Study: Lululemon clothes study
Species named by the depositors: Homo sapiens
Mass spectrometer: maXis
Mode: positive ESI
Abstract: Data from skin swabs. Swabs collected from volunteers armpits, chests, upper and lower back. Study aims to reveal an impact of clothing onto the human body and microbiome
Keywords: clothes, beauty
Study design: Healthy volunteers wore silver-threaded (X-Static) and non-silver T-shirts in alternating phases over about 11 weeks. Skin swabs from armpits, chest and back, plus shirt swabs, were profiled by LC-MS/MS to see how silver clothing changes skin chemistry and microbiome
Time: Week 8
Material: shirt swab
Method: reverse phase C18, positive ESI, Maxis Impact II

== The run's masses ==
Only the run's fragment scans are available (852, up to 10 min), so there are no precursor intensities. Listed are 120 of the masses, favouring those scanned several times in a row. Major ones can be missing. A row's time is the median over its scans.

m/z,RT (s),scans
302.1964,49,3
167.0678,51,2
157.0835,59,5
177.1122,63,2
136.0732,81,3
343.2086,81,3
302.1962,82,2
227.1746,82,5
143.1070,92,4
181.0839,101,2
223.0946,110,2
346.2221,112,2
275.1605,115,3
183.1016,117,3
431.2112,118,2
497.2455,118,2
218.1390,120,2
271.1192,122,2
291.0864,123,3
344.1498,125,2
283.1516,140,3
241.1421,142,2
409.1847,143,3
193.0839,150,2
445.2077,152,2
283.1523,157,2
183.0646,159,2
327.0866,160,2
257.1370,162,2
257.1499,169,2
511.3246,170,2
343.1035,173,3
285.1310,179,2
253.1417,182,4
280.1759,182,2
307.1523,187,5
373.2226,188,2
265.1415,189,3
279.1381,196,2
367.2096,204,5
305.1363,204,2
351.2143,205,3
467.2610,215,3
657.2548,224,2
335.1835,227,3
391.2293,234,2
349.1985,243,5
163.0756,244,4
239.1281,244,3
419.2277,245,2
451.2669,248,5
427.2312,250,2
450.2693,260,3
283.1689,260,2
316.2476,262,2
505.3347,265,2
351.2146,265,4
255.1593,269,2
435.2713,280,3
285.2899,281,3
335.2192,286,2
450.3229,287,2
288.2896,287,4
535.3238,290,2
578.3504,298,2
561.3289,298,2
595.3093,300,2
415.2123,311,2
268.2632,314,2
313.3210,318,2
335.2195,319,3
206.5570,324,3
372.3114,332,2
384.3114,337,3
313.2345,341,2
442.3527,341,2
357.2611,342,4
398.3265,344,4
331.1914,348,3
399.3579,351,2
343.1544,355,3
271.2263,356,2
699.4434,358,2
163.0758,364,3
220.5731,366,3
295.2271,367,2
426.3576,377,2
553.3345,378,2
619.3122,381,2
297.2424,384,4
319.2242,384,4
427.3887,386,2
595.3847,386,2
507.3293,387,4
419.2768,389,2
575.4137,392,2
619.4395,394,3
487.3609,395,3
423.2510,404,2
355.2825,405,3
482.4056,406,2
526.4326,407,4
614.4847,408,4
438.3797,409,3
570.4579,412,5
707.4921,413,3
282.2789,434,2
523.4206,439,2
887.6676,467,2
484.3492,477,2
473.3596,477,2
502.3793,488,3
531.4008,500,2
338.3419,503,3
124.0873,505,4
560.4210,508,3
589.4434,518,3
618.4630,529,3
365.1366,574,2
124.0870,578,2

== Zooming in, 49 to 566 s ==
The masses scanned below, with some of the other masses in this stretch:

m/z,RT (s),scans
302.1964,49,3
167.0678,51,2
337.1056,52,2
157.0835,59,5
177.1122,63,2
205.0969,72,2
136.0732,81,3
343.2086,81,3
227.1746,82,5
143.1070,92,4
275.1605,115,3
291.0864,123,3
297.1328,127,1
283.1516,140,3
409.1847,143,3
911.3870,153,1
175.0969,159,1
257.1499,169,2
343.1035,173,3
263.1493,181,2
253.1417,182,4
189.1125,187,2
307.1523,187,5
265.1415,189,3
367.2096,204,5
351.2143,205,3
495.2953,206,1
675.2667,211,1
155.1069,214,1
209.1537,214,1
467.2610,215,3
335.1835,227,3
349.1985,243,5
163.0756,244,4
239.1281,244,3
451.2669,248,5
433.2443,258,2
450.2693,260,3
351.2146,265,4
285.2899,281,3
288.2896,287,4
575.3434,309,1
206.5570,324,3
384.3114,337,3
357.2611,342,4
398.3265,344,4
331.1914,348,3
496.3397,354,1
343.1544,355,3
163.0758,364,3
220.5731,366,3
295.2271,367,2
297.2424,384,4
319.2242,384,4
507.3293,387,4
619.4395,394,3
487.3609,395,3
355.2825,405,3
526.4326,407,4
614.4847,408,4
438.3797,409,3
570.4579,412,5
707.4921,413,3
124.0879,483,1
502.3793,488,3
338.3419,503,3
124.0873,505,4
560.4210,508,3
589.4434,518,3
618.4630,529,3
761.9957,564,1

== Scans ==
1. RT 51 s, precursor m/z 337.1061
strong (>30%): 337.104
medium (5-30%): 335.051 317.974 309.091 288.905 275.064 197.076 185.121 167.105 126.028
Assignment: Ion formula C18H18NaO5+; adduct and structure open. Another ion of the same compound would help confirm this.

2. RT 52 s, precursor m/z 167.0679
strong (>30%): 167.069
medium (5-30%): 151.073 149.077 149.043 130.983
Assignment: Tentative composition C7H12NaO3+. Another ion of the same compound would help confirm this.

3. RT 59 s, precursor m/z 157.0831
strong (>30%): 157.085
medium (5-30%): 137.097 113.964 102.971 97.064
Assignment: Tentative composition C6H14NaO3+.

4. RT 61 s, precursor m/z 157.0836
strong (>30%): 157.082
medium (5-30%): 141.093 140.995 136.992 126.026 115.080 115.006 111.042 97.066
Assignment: Tentative composition C6H14NaO3+. A better scan would help confirm this.

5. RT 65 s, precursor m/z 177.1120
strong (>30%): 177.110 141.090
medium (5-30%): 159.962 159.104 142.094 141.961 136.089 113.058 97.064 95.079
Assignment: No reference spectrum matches. Formula candidates: C8H17O4+, score 0.57. Top candidate: [M+H]+ of C8H16O4. Assuming C8H17O4+: fragment formulas: 141.090 C8H13O2+, 97.064 C6H9O+. Losses from the precursor: 2 H2O to 141.090.

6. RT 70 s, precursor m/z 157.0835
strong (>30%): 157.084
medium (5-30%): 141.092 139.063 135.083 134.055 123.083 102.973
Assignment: Tentative composition C6H14NaO3+. A better scan would help confirm this.

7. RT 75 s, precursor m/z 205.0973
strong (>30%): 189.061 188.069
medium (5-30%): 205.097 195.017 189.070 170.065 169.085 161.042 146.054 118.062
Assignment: C11H13N2O2+; most likely C11H12N2O2 as [M+H]+. No structure assigned.

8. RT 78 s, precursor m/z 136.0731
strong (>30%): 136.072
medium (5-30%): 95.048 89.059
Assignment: Tentative composition C3H10N3O3+. A better scan would help confirm this.

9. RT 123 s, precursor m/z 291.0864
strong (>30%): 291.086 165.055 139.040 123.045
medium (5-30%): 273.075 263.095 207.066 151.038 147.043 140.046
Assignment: Assigned ions: 207.066 C11H11O4+, 165.055 C9H9O3+, 139.040 C7H7O3+, 123.045 C7H7O2+. Formula C15H14O6, ion [M+H]+. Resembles epicatechin (c1(C2Oc3cc(O)cc(O)c3CC2O)ccc(O)c(O)c1) but not peak for peak; possibly an isomer. Ambiguous: 3`,4,4`,5,7-Pentahydroxyflavan (Oc1cc(O)c2c(c1)OC(c1ccc(O)c(O)c1)CC2O) fits too.

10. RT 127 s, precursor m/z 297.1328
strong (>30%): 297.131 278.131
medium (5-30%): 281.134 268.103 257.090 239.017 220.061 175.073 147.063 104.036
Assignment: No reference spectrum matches. No confident formula.

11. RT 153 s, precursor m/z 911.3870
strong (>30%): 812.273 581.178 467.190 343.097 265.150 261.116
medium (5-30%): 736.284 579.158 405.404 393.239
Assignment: Tentative composition C42H64NaO20+. Another ion of the same compound would help confirm this.

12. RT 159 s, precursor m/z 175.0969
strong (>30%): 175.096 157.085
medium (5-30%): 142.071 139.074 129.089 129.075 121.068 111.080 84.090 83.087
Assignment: Peaks explained: 157.085 C8H13O3+, 139.074 C8H11O2+, 111.080 C7H11O+, 83.087 C6H11+. C8H15O4+; most likely C8H14O4 as [M+H]+. No structure assigned.
Structure candidates for C8H14O4 [M+H]+, most likely first:
- Suberic acid, O=C(O)CCCCCCC(=O)O 0.09
- 5-(hydroxymethyl)-2,4-dimethyloxolane-2-carboxylic acid, CC1CC(C)(C(=O)O)OC1CO 0.05
- something else 0.86

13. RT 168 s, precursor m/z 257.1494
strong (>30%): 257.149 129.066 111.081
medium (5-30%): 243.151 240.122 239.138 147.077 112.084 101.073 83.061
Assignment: Fragment formulas: 239.138 C12H19N2O3+, 147.077 C5H11N2O3+, 129.066 C5H9N2O2+, 111.081 C7H11O+. C12H21N2O4+; most likely C12H20N2O4 as [M+H]+. No structure assigned.

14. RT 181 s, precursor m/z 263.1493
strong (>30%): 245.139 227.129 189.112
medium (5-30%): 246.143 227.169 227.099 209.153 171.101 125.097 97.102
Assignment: Fragments: 245.139 C12H21O5+, 227.129 C12H19O4+, 189.112 C9H17O4+, 171.101 C9H15O3+, 125.097 C8H13O+, 97.102 C7H13+. C12H23O6+; most likely C12H22O6 as [M+H]+. No structure assigned. Class: Hydroxy acids and derivatives.

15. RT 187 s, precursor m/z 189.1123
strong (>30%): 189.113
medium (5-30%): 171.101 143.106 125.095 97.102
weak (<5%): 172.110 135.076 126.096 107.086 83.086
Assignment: Tentative: Azelaic acid (C9H16O4, [M+H]+), O=C(O)CCCCCCCC(=O)O, or a close isomer.

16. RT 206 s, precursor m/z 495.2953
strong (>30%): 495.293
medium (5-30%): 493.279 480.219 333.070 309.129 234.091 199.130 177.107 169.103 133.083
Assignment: Tentative composition C28H39N4O4+. The call may need more than this one scan.

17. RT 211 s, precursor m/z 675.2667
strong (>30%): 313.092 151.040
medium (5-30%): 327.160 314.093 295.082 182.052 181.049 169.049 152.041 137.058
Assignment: Assigned product ions: 313.092 C14H17O8+, 181.049 C9H9O4+, 169.049 C8H9O4+, 151.040 C8H7O3+. C34H43O14+; most likely C34H42O14 as [M+H]+. No structure assigned. Class: Lignan glycosides.
Structure candidates for C34H42O14 [M+H]+, most likely first:
- COc1cc(CC(CO)C(CO)Cc2ccc(OC3OC(COC(=O)c4ccc(O)c(OC)c4)C(O)C(O)C3O)c(OC)c2)ccc1O 0.44
- something else 0.56

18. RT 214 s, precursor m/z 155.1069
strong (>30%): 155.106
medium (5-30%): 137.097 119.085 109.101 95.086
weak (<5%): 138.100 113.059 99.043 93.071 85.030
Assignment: Fragment formulas: 137.097 C9H13O+, 109.101 C8H13+, 95.086 C7H11+. Ion formula C9H15O2+; adduct and structure open.

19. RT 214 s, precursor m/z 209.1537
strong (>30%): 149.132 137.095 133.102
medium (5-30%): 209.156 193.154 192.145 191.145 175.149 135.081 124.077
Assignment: Peaks explained: 137.095 C9H13O+, 133.102 C10H13+. Ion formula C13H21O2+; adduct and structure open.
Structure candidates for C13H20O2 [M+H]+, most likely first:
- CC(=O)C=CC12OC1(C)CCCC2(C)C 0.24
- CC1=CC(=O)CC(C)(C)C1C=CC(C)O 0.05
- something else 0.71

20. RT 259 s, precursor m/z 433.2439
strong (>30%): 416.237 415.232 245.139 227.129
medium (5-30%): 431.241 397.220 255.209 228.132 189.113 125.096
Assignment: Peaks explained: 415.232 C21H35O8+, 245.139 C12H21O5+, 227.129 C12H19O4+. Tentative composition C21H37O9+.

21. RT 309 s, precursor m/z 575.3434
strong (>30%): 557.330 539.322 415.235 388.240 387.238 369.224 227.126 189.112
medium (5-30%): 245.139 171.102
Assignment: Fragments: 557.330 C29H49O10+, 415.235 C21H35O8+, 387.238 C20H35O7+, 369.224 C20H33O6+, 227.126 C12H19O4+, 189.112 C9H17O4+. C29H51O11+; most likely C29H50O11 as [M+H]+. No structure assigned.

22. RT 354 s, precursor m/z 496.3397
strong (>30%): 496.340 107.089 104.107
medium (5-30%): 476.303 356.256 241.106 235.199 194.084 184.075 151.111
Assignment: Fragments: 356.256 C16H39NO5P+, 151.111 C10H15O+, 104.107 C5H14NO+. Lipid: LPC 16:0 (C24H50NO7P, [M+H]+).

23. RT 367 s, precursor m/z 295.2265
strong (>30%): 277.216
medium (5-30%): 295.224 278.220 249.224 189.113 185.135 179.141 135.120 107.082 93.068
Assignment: Fragments: 277.216 C18H29O2+, 93.068 C7H9+. Ion formula C18H31O3+; adduct and structure open.

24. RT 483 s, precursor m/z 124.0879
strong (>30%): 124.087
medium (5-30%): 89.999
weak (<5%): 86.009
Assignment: Tentative composition C6H10N3+. A better scan would help confirm this.

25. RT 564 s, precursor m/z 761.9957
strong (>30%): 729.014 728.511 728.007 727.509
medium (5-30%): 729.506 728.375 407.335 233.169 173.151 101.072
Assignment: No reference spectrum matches. No confident formula. Losses from the precursor: H2S to 728.007. By mass alone: 101.072 C4H9N2O+.

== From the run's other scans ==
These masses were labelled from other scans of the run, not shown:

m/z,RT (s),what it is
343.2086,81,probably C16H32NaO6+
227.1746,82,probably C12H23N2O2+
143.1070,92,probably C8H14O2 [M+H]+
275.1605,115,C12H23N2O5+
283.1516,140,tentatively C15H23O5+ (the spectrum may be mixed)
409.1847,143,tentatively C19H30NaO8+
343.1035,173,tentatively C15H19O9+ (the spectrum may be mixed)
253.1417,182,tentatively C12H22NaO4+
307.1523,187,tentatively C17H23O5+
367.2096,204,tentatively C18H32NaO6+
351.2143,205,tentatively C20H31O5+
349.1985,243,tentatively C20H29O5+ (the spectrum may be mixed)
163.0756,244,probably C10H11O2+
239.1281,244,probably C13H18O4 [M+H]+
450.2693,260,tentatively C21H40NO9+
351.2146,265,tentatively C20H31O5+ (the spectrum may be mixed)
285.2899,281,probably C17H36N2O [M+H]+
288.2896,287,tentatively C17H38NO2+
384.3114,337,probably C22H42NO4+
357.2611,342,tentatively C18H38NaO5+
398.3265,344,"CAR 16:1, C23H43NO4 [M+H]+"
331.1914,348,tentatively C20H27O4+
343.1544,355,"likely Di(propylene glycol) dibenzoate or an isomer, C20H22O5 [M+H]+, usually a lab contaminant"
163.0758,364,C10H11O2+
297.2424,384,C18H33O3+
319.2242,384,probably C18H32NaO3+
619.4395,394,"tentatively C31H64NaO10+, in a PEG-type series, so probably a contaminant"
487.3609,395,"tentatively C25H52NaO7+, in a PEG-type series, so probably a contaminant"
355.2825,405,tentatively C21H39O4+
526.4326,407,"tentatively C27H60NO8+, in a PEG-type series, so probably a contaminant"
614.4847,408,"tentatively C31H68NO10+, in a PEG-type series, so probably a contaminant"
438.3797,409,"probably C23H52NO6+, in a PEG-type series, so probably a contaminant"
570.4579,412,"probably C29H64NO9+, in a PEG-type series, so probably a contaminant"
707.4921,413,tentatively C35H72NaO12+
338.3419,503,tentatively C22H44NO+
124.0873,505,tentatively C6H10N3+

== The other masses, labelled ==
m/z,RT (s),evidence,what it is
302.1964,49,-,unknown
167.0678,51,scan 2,tentatively C7H12NaO3+
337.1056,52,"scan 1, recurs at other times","probably C18H18NaO5+ (perhaps background, or a peak's tail)"
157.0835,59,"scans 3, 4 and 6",tentatively C6H14NaO3+
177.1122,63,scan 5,unknown
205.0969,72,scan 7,probably C11H12N2O2 [M+H]+
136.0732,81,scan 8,tentatively C3H10N3O3+
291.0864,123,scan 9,"tentatively epicatechin or an isomer, C15H14O6 [M+H]+"
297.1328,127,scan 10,unknown
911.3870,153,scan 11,tentatively C42H64NaO20+
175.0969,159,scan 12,probably C8H14O4 [M+H]+
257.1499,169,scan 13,probably C12H20N2O4 [M+H]+
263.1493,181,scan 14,probably C12H22O6 [M+H]+
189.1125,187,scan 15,"tentatively Azelaic acid or an isomer, C9H16O4 [M+H]+"
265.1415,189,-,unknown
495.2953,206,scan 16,tentatively C28H39N4O4+
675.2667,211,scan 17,probably C34H42O14 [M+H]+
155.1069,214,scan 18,C9H15O2+
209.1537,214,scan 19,C13H21O2+
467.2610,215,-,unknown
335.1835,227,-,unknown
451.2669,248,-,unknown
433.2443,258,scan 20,tentatively C21H37O9+
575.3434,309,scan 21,probably C29H50O11 [M+H]+
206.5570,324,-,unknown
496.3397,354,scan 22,"LPC 16:0, C24H50NO7P [M+H]+"
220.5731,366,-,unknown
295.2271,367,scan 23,C18H31O3+
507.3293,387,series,"probably a PEG-type polymer or detergent, in a series 44.026 Da apart in neutral mass"
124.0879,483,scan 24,tentatively C6H10N3+
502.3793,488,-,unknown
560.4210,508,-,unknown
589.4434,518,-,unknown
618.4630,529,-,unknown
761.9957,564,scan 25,unknown